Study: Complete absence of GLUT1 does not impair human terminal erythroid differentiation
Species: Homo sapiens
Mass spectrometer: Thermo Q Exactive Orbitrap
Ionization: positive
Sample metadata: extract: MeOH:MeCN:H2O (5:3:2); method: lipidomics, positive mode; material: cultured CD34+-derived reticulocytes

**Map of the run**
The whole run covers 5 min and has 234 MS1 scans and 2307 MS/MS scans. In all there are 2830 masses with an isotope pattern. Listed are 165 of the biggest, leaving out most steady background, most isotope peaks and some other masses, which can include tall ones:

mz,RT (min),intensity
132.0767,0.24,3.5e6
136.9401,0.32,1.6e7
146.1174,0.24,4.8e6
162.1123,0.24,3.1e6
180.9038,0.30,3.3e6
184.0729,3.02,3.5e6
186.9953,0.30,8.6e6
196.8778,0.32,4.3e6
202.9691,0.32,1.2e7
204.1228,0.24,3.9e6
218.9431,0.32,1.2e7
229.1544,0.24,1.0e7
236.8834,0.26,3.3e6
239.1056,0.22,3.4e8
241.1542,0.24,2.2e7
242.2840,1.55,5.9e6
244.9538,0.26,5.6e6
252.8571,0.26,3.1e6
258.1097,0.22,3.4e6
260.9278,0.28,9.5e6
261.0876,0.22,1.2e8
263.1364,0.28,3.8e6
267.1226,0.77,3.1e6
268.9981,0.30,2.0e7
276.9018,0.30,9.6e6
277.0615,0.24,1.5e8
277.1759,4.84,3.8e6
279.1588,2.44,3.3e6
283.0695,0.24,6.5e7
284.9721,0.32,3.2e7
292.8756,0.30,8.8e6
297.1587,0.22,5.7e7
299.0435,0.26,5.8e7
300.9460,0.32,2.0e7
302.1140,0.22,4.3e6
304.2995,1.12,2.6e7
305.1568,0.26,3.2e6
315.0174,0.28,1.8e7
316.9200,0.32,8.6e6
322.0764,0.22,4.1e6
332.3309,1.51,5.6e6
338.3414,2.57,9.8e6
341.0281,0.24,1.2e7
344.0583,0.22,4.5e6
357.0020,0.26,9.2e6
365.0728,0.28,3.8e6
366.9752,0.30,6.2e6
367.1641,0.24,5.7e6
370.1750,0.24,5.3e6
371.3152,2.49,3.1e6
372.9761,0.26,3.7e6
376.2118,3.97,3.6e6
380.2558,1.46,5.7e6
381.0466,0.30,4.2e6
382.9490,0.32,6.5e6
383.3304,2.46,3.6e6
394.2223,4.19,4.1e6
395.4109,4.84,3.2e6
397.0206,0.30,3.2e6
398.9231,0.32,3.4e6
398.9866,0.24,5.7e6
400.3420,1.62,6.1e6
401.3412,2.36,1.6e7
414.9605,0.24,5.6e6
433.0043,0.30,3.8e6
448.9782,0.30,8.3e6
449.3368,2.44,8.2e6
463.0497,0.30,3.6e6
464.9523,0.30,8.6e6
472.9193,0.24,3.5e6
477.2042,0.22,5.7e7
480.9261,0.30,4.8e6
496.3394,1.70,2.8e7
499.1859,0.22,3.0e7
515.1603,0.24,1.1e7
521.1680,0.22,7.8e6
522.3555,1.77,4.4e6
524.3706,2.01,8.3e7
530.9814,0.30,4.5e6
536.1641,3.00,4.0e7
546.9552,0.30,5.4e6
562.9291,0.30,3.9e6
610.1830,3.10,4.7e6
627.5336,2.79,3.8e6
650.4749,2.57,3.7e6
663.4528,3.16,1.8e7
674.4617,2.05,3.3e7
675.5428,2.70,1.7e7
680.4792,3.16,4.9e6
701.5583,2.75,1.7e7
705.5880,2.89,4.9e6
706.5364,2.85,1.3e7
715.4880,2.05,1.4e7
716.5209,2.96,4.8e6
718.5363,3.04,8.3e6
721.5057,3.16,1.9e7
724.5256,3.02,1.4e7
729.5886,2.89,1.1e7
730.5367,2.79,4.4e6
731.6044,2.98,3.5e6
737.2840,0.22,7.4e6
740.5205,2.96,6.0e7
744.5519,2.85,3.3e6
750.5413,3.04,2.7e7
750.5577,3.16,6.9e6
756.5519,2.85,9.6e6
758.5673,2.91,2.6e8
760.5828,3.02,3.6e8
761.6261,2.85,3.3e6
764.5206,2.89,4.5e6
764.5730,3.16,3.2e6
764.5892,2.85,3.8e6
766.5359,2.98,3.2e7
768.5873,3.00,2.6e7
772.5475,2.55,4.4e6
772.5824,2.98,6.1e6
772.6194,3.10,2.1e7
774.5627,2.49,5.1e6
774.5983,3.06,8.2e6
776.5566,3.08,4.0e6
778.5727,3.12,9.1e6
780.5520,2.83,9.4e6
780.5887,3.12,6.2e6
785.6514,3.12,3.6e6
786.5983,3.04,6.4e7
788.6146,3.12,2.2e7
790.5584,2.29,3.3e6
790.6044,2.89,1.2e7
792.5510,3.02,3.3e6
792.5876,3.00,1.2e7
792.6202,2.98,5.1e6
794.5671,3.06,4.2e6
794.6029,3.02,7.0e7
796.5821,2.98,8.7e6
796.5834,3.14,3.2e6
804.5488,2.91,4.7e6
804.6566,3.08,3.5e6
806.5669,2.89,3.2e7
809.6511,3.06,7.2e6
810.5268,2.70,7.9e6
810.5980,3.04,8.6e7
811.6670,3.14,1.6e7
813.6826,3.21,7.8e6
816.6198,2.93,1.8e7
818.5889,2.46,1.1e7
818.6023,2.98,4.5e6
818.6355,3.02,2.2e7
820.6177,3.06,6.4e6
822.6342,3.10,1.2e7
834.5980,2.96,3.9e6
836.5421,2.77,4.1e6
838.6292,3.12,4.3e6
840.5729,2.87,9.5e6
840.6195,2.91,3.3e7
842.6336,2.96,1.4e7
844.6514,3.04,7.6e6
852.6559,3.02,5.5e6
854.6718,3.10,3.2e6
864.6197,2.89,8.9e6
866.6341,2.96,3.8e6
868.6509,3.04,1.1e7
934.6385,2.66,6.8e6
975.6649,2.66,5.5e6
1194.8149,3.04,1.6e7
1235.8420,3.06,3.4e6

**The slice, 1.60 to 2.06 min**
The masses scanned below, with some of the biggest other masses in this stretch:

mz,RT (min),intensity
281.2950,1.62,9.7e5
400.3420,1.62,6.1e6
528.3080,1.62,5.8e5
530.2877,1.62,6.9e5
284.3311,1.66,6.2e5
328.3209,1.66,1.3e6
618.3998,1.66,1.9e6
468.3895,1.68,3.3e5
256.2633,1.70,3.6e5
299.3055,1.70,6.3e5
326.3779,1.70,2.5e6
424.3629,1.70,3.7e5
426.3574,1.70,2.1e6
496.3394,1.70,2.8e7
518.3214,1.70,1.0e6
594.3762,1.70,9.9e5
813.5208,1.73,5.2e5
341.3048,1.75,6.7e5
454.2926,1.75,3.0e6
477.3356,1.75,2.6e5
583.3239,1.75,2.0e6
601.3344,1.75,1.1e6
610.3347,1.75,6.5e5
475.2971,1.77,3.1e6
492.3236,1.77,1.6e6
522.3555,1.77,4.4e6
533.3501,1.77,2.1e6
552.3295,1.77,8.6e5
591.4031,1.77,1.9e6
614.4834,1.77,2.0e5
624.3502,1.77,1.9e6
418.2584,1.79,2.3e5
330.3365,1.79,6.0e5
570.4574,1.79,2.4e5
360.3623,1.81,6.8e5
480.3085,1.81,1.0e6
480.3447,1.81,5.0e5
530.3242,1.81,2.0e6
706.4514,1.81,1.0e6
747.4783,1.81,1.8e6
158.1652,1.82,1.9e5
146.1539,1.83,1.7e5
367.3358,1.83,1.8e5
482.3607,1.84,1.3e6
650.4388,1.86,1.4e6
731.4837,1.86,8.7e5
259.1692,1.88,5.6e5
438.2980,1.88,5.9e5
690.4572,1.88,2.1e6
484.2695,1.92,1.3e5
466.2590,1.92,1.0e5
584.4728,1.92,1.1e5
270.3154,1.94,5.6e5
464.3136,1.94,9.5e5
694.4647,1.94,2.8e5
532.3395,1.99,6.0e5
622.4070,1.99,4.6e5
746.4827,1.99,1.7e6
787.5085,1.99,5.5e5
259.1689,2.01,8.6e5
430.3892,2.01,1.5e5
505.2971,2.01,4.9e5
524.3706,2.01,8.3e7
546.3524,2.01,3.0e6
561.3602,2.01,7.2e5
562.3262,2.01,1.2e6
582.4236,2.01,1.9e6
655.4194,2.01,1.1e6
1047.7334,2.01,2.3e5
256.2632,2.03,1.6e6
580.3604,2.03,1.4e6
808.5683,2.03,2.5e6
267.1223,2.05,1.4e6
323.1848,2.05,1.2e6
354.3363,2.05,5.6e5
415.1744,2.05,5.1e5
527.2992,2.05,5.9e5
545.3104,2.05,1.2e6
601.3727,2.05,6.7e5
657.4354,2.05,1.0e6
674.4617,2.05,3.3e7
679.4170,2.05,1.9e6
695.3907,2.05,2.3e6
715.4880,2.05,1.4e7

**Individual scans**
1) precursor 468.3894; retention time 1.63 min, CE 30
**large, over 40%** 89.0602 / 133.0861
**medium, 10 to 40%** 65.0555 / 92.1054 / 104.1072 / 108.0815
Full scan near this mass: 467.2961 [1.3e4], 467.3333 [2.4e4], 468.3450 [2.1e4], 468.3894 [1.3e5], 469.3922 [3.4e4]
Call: Ion formula probably C24H54NO7+. Confidence 0.57.

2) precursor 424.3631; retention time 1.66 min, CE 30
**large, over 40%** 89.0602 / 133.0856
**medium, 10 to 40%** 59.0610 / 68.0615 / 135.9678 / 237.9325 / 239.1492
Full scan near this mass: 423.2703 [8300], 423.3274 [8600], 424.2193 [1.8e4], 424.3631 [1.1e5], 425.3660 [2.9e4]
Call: Tentatively Laureth-5, CCCCCCCCCCCCOCCOCCOCCOCCOCCO or a related isomer (C22H46O6, [M+NH4]+). Confidence 0.67. Likely class: Organooxygen compounds.
Peaks: 239.1492 = C10H23O6+

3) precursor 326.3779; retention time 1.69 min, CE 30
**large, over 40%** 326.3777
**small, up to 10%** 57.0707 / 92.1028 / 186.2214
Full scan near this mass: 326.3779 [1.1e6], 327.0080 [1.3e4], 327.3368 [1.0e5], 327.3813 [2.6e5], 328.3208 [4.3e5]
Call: [M]+ of C22H48N; probably Didecyl-dimethylammonium, CCCCCCCCCC[N+](C)(C)CCCCCCCCCC or a near isomer. Confidence 0.90. Likely class: Organonitrogen compounds.
Peaks: 326.3777 = precursor; 186.2214 = C12H28N+; 57.0707 = C4H9+

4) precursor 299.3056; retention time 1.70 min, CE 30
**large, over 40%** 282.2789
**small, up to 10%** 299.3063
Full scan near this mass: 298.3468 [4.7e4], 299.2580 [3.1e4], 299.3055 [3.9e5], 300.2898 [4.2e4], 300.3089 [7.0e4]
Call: The ion is C18H39N2O+.

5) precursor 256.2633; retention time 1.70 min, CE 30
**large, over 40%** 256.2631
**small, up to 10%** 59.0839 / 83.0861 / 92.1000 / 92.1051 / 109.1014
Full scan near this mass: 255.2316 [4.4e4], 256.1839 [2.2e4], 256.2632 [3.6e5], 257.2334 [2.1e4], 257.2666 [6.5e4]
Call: Ion formula probably C16H34NO+.

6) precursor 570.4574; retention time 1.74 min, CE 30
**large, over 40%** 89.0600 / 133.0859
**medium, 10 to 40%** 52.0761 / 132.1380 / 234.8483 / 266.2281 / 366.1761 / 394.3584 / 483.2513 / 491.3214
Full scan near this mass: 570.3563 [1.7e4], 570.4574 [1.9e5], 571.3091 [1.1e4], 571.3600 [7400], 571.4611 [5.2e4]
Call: Ion formula probably C29H64NO9+. Confidence 0.62.
Possible structures for C29H60O9 [M+NH4]+ (probability): CCCCCCCCCCCCCOCCOCCOCCOCCOCCOCCOCCOCCO 0.12; CC(C)CCCCCCCCCCOCCOCCOCCOCCOCCOCCOCCOCCO 0.03; other 0.85
Peaks: 133.0859 = C6H13O3+; 89.0600 = C4H9O2+

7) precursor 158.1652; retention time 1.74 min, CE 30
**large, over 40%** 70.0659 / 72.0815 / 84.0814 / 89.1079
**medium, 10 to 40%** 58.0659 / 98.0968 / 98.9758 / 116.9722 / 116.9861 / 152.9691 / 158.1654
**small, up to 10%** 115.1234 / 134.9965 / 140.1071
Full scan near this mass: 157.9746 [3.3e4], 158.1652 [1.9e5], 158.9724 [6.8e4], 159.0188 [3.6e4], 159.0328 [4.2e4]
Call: C8H20N3+; most likely C8H19N3 as [M+H]+. No structure assigned. Confidence 0.92.
Possible structures for C8H19N3 [M+H]+ (probability): N'-[3-(aziridin-1-yl)propyl]propane-1,3-diamine, NCCCNCCCN1CC1 0.20; NCC=CCNCCCCN (in silico) 0.12; other 0.68
Peaks: 158.1654 = precursor; 115.1234 = C6H15N2+; 98.0968 = C6H12N+; 89.1079 = C4H13N2+; 84.0814 = C5H10N+; 72.0815 = C4H10N+; 70.0659 = C4H8N+; 58.0659 = C3H8N+

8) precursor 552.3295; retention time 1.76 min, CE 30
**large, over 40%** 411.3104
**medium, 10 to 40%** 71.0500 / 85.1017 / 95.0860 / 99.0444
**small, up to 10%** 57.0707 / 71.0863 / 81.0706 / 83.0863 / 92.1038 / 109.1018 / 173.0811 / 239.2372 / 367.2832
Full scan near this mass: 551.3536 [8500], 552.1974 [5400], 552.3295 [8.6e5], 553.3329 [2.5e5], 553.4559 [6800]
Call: The ion is C26H51NO9P+. Confidence 0.97. Likely class: Glycerophospholipids.
Peaks: 411.3104 = C24H43O5+; 239.2372 = C16H31O+; 173.0811 = C8H13O4+; 109.1018 = C8H13+; 99.0444 = C5H7O2+; 95.0860 = C7H11+; 85.1017 = C6H13+; 83.0863 = C6H11+; 81.0706 = C6H9+; 71.0863 = C5H11+; 71.0500 = C4H7O+; 57.0707 = C4H9+

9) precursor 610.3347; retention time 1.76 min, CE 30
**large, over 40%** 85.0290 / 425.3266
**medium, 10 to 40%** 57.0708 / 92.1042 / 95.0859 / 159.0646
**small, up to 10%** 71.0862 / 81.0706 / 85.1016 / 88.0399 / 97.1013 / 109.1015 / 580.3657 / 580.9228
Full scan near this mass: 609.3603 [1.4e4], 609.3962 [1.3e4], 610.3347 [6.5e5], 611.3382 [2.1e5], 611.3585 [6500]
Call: The ion is C28H53NO11P+. Confidence 0.98. Likely class: Glycerophospholipids.
Peaks: 425.3266 = C25H45O5+; 109.1015 = C8H13+; 97.1013 = C7H13+; 95.0859 = C7H11+; 88.0399 = C3H6NO2+; 85.1016 = C6H13+; 85.0290 = C4H5O2+; 81.0706 = C6H9+; 71.0862 = C5H11+; 57.0708 = C4H9+

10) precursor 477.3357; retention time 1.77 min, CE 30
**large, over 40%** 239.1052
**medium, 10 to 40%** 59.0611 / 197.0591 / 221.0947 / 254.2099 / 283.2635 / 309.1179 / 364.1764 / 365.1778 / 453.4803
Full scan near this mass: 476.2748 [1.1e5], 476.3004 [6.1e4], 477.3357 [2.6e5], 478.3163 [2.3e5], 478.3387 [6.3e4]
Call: Ion formula probably C24H49N2O5S+.

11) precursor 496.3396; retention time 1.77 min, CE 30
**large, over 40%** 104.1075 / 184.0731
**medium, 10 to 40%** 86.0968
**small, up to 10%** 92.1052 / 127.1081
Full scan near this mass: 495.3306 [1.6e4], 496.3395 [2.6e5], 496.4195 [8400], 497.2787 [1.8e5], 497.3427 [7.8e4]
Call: [M+H]+ of LPC 16:0, C24H50NO7P (rule-based lipid annotation). The spectrum gives chain length, not branching or attachment site.
Peaks: 184.0731 = C5H15NO4P+; 104.1075 = C5H14NO+; 86.0968 = C5H12N+

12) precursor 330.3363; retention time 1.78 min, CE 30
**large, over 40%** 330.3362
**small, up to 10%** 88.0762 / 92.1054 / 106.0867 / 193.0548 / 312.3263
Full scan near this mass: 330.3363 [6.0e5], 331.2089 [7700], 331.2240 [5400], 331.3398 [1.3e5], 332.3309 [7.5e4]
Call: The ion is C20H44NO2+. Confidence 1.00.
Peaks: 330.3362 = precursor; 312.3263 = C20H42NO+; 106.0867 = C4H12NO2+; 88.0762 = C4H10NO+

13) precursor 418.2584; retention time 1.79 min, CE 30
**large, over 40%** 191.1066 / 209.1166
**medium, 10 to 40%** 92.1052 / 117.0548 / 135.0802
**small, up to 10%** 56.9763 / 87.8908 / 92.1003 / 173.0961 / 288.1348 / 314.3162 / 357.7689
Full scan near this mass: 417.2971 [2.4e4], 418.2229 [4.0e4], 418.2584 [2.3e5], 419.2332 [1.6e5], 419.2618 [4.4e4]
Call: The ion is C24H36NO5+. This ion alone may not settle the call. Confidence 0.95.
Peaks: 191.1066 = C12H15O2+; 173.0961 = C12H13O+; 135.0802 = C9H11O+; 117.0548 = C5H9O3+

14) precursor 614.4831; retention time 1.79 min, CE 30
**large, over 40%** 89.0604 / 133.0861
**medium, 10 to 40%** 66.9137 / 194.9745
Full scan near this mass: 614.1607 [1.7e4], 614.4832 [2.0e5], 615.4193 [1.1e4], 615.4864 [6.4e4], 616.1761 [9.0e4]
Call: Tentatively CCCCCCCCCCCCCOCCOCCOCCOCCOCCOCCOCCOCCOCCO or a related isomer (C31H64O10, [M+NH4]+). Confidence 0.51.
Possible structures for C31H64O10 [M+NH4]+ (probability): CCCCCCCCCCCCCOCCOCCOCCOCCOCCOCCOCCOCCOCCO 0.37; other 0.63
Peaks: 133.0861 = C6H13O3+; 89.0604 = C4H9O2+

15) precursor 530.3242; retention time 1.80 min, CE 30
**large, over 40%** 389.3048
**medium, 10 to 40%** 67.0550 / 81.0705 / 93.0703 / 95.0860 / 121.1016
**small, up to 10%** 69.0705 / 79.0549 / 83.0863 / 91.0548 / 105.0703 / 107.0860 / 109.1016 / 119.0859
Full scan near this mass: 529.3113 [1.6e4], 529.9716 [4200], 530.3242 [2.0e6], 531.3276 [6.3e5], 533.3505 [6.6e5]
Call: LPE 22:4, C27H48NO7P, [M+H]+; lysophosphatidylethanolamine by its class-specific fragments. Double-bond position and branching are not determined.
Peaks: 121.1016 = C9H13+; 119.0859 = C9H11+; 109.1016 = C8H13+; 107.0860 = C8H11+; 105.0703 = C8H9+; 95.0860 = C7H11+; 93.0703 = C7H9+; 91.0548 = C7H7+; 83.0863 = C6H11+; 81.0705 = C6H9+; 79.0549 = C6H7+; 69.0705 = C5H9+; 67.0550 = C5H7+

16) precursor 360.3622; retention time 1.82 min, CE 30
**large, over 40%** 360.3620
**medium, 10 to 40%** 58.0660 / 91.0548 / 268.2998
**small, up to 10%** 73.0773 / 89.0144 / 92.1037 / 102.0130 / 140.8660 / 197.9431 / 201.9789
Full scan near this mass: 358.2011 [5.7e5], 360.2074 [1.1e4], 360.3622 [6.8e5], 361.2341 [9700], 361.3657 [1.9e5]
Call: [M]+ of C25H46N: Cetalkonium, CCCCCCCCCCCCCCCC[N+](C)(C)Cc1ccccc1, or an isomer much like it. Confidence 0.96. Likely class: Benzene and substituted derivatives.
Peaks: 360.3620 = precursor; 268.2998 = C18H38N+; 91.0548 = C7H7+; 58.0660 = C3H8N+

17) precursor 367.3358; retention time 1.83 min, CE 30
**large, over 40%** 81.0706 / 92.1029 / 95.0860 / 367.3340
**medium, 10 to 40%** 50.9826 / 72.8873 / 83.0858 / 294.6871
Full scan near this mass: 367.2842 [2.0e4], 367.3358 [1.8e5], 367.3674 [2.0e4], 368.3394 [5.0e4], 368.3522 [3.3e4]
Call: No annotation.

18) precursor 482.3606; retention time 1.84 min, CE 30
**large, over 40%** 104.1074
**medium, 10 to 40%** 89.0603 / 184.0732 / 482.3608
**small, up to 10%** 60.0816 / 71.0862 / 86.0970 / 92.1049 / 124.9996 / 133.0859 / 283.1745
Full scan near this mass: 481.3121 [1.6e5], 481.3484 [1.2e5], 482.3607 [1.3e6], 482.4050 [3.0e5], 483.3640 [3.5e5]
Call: [M+H]+ of LPC O-16:0, C24H52NO6P; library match, given at the level the spectrum supports. Class: ether lysophosphatidylcholine.
Peaks: 482.3608 = precursor; 184.0732 = C5H15NO4P+; 124.9996 = C2H6O4P+; 104.1074 = C5H14NO+; 86.0970 = C5H12N+; 71.0862 = C5H11+; 60.0816 = C3H10N+

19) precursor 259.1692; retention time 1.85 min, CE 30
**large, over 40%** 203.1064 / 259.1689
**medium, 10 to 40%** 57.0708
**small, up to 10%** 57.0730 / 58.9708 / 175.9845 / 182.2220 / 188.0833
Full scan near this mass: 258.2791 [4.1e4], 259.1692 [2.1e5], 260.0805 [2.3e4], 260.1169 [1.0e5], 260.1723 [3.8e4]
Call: The ion is C17H23O2+. Confidence 0.99.
Peaks: 259.1689 = precursor; 203.1064 = C13H15O2+; 188.0833 = C12H12O2+•; 57.0708 = C4H9+

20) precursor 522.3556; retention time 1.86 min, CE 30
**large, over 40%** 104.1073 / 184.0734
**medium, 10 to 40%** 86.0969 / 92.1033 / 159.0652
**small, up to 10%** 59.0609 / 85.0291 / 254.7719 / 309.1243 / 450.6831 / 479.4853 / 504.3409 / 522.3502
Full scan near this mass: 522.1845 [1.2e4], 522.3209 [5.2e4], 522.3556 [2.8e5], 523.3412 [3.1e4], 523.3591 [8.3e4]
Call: Fragments are those of a lysophosphatidylcholine. Mass fits LPC 18:1, C26H52NO7P, as [M+H]+.
Peaks: 184.0734 = C5H15NO4P+; 159.0652 = C7H11O4+; 104.1073 = C5H14NO+; 86.0969 = C5H12N+; 85.0291 = C4H5O2+

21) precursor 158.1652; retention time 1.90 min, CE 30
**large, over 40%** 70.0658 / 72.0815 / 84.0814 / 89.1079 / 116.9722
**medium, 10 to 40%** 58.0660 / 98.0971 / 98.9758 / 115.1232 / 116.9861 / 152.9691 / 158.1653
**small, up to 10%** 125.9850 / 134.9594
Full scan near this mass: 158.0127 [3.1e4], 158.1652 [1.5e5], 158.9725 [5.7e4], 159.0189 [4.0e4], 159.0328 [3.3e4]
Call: C8H20N3+; most likely C8H19N3 as [M+H]+. No structure assigned. Confidence 0.92.
Possible structures for C8H19N3 [M+H]+ (probability): N'-[3-(aziridin-1-yl)propyl]propane-1,3-diamine, NCCCNCCCN1CC1 0.20; NCC=CCNCCCCN (in silico) 0.12; other 0.68
Peaks: 158.1653 = precursor; 115.1232 = C6H15N2+; 98.0971 = C6H12N+; 89.1079 = C4H13N2+; 84.0814 = C5H10N+; 72.0815 = C4H10N+; 70.0658 = C4H8N+; 58.0660 = C3H8N+

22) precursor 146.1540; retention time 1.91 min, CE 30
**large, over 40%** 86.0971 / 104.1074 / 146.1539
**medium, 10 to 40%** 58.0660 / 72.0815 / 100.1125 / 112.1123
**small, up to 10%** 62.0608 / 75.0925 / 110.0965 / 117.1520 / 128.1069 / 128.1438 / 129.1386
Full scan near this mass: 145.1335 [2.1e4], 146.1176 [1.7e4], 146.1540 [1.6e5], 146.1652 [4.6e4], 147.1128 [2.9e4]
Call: C8H20NO+; most likely C8H19NO as [M+H]+. No structure assigned. Confidence 0.86. Likely class: Organonitrogen compounds.
Peaks: 146.1539 = precursor; 128.1438 = C8H18N+; 112.1123 = C7H14N+; 104.1074 = C5H14NO+; 100.1125 = C6H14N+; 86.0971 = C5H12N+; 72.0815 = C4H10N+; 62.0608 = C2H8NO+; 58.0660 = C3H8N+

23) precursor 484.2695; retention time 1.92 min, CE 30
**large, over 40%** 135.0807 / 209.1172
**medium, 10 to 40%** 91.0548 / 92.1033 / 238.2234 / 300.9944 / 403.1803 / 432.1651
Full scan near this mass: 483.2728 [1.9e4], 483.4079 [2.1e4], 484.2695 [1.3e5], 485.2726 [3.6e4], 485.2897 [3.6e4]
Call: C28H38NO6+; most likely C28H34O6 as [M+NH4]+. No structure assigned. Confidence 0.96. Likely class: Benzene and substituted derivatives.
Possible structures for C28H34O6 [M+NH4]+ (probability): CC(C)(c1ccc(OCC(O)CO)cc1)c1ccc(OCC(O)COCc2ccccc2)cc1 (in silico) 0.22; other 0.78
Peaks: 209.1172 = C12H17O3+; 135.0807 = C9H11O+; 91.0548 = C7H7+

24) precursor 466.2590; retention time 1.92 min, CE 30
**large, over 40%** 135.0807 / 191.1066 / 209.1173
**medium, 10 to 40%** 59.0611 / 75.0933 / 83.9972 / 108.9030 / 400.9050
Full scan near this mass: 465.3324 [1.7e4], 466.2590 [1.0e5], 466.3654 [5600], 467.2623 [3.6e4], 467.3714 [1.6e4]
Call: Ion formula probably C28H36NO5+. Confidence 0.54.
Peaks: 209.1173 = C12H17O3+; 191.1066 = C12H15O2+; 135.0807 = C9H11O+

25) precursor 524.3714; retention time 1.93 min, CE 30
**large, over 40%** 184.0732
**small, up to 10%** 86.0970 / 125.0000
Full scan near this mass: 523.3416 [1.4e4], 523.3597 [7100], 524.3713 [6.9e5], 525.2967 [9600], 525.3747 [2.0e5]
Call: The ion is C26H55NO7P+. Confidence 1.00. Likely class: Glycerophospholipids.
Peaks: 184.0732 = C5H15NO4P+; 86.0970 = C5H12N+

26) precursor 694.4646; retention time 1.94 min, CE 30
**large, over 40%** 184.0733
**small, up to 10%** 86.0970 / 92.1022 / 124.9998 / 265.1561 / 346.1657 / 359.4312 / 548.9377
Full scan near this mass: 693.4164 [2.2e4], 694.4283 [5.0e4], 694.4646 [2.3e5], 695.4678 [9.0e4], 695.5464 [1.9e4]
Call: Lipid PC 27:1;O2 (C35H69NO10P, [M]+); chains and positions are not fixed. Confidence 0.91.
Peaks: 184.0733 = C5H15NO4P+; 86.0970 = C5H12N+

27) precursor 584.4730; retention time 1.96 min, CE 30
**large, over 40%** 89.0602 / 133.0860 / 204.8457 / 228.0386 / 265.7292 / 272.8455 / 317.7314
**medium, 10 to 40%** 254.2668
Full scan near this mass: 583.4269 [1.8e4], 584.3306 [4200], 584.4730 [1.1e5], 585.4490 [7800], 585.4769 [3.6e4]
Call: C30H66NO9+; most likely C30H62O9 as [M+NH4]+. No structure assigned. Much of the strong signal is not assigned to this ion.

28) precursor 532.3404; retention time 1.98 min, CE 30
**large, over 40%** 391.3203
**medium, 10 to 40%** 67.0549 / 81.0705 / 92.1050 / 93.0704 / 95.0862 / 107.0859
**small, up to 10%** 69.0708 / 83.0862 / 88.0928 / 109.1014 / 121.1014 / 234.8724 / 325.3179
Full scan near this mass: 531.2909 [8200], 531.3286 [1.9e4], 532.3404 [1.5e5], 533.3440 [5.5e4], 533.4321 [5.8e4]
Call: Lipid: LPE 22:3 (C27H50NO7P, [M+H]+).
Peaks: 121.1014 = C9H13+; 109.1014 = C8H13+; 107.0859 = C8H11+; 95.0862 = C7H11+; 93.0704 = C7H9+; 83.0862 = C6H11+; 81.0705 = C6H9+; 69.0708 = C5H9+; 67.0549 = C5H7+

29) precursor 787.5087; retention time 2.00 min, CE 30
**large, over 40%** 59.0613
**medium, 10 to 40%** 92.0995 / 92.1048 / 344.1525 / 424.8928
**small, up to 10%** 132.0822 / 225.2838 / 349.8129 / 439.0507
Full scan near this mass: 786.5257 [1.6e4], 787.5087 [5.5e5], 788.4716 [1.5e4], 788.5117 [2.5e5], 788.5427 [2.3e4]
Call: Ion formula probably C44H71N2O10+. This ion alone may not settle the call. Confidence 0.83.
Peaks: 344.1525 = C22H20N2O2+•; 132.0822 = C9H10N+; 59.0613 = C2H7N2+

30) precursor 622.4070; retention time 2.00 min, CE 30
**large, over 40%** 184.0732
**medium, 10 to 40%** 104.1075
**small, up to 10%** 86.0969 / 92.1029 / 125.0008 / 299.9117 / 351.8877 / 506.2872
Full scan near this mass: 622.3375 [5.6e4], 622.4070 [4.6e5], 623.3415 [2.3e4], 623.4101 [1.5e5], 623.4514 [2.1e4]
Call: The ion is C31H61NO9P+. Confidence 0.99. Likely class: Glycerophospholipids.
Peaks: 184.0732 = C5H15NO4P+; 104.1075 = C5H14NO+; 86.0969 = C5H12N+

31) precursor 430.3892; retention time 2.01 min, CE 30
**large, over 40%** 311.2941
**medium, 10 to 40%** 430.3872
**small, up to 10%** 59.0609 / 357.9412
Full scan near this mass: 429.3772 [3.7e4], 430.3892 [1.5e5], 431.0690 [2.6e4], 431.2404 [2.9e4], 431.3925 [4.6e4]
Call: Ion formula probably C25H52NO4+. This scan alone may not settle the call.

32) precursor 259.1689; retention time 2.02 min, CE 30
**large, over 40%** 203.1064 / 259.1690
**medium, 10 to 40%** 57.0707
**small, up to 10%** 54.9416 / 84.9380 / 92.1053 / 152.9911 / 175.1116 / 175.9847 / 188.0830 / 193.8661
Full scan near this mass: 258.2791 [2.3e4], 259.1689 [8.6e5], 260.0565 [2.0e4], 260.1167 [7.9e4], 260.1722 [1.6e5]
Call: The ion is C17H23O2+. Possibly formed in the source. Confidence 0.99.
Peaks: 259.1690 = precursor; 203.1064 = C13H15O2+; 188.0830 = C12H12O2+•; 175.1116 = C12H15O+; 57.0707 = C4H9+

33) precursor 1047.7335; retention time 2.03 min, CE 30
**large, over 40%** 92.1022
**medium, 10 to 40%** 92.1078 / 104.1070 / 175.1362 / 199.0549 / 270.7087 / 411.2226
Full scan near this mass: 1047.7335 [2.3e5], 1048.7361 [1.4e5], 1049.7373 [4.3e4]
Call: The ion is C52H109N2O14P2+. This scan alone may not settle the call. Much of the strong signal is not assigned to this ion.

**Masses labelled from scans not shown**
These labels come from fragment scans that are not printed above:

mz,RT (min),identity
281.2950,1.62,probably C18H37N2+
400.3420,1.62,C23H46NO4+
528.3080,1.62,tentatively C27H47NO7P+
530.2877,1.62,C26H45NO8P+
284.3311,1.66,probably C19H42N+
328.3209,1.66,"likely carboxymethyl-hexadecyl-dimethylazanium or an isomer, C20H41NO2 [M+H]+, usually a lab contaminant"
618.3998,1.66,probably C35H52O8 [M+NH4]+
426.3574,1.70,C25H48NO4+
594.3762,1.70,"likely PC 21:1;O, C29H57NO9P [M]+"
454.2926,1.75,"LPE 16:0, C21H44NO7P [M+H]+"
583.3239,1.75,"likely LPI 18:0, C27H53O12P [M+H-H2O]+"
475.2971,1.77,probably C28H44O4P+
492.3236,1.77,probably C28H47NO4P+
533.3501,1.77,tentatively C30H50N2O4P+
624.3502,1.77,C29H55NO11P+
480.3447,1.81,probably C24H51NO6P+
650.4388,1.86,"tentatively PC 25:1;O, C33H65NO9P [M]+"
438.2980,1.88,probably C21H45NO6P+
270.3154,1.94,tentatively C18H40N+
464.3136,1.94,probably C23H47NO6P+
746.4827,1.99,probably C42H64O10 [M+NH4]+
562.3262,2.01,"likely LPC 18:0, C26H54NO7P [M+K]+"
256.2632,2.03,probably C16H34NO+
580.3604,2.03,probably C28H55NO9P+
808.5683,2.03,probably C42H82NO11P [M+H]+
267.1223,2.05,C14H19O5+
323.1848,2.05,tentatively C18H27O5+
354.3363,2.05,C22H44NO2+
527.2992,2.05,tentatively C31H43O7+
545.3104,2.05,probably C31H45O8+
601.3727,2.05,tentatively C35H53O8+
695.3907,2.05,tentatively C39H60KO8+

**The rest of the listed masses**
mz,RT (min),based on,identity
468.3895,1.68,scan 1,"tentatively C24H54NO7+, in a PEG-type series, so probably a contaminant"
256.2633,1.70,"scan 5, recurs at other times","tentatively C16H34NO+ (perhaps background, or a peak's tail)"
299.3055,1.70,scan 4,probably C18H39N2O+
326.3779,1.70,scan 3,"likely Didecyl-dimethylammonium or an isomer, C22H48N [M]+, usually a lab contaminant"
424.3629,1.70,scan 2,"tentatively Laureth-5 or an isomer, C22H46O6 [M+NH4]+, usually a lab contaminant"
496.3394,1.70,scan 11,"LPC 16:0, C24H50NO7P [M+H]+"
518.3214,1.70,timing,probably [M+Na]+ of the molecule that gives 496.3394 (LPC 16:0)
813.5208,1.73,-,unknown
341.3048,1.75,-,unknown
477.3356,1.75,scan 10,tentatively C24H49N2O5S+
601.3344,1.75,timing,probably [M+H]+ of the molecule that gives 583.3239 (likely LPI 18:0)
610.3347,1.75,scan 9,C28H53NO11P+
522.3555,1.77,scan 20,"LPC 18:1, C26H52NO7P [M+H]+"
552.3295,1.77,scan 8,C26H51NO9P+
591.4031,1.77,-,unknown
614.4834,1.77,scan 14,"tentatively CCCCCCCCCCCCCOCCOCCOCCOCCOCCOCCOCCOCCOCCO or an isomer, C31H64O10 [M+NH4]+, usually a lab contaminant"
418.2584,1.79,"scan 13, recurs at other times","probably C24H36NO5+ (perhaps background, or a peak's tail)"
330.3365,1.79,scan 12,C20H44NO2+
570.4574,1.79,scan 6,"tentatively C29H64NO9+, in a PEG-type series, so probably a contaminant"
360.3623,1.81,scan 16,"Cetalkonium or an isomer, C25H46N [M]+, usually a lab contaminant"
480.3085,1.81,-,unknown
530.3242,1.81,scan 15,"LPE 22:4, C27H48NO7P [M+H]+"
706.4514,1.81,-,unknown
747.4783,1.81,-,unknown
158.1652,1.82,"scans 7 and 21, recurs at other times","probably C8H19N3 [M+H]+ (perhaps background, or a peak's tail)"
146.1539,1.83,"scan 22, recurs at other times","probably C8H19NO [M+H]+ (perhaps background, or a peak's tail)"
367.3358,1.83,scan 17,unknown
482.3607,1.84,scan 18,"putatively LPC O-16:0, C24H52NO6P [M+H]+"
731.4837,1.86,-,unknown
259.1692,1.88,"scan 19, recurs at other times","C17H23O2+ (perhaps background, or a peak's tail)"
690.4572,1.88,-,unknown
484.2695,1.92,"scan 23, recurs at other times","probably C28H34O6 [M+NH4]+ (perhaps background, or a peak's tail)"
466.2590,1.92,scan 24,tentatively C28H36NO5+
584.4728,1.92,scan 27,probably C30H62O9 [M+NH4]+ (the spectrum may be mixed)
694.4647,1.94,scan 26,"PC 27:1;O2, C35H69NO10P [M]+"
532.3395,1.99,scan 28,"LPE 22:3, C27H50NO7P [M+H]+"
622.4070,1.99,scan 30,C31H61NO9P+
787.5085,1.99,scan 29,tentatively C44H71N2O10+
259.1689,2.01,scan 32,C17H23O2+
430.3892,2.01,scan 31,tentatively C25H52NO4+
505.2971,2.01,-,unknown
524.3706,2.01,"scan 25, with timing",probably [M+H]+ of the molecule that gives 562.3262 (likely LPC 18:0)
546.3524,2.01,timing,probably [M+Na]+ of the molecule that gives 562.3262 (likely LPC 18:0)
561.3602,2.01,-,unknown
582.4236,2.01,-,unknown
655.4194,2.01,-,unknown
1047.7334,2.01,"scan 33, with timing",probably [2M+H]+ of the molecule that gives 562.3262 (likely LPC 18:0)
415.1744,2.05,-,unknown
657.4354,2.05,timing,probably [M+H]+ of the molecule that gives 695.3907 (tentatively C39H60O8)
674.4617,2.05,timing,probably [M+NH4]+ of the molecule that gives 695.3907 (tentatively C39H60O8)
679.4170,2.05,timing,probably [M+Na]+ of the molecule that gives 695.3907 (tentatively C39H60O8)
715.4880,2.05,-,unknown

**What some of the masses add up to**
- At 1.70 min, 2 masses probably come from one molecule, LPC 16:0 (C24H50NO7P): 496.3394 [M+H]+ and 518.3214 [M+Na]+.
- At 1.75 min, 2 masses probably come from one molecule, likely LPI 18:0 (C27H53O12P): 583.3239 [M+H-H2O]+ and 601.3344 [M+H]+.
- At 2.01 min, 4 masses probably come from one molecule, likely LPC 18:0 (C26H54NO7P): 562.3262 [M+K]+, 524.3706 [M+H]+, 546.3524 [M+Na]+ and 1047.7334 [2M+H]+.
- At 2.05 min, 4 masses probably come from one molecule, C39H60O8: 695.3907 [M+K]+, 657.4354 [M+H]+, 679.4170 [M+Na]+ and 674.4617 [M+NH4]+.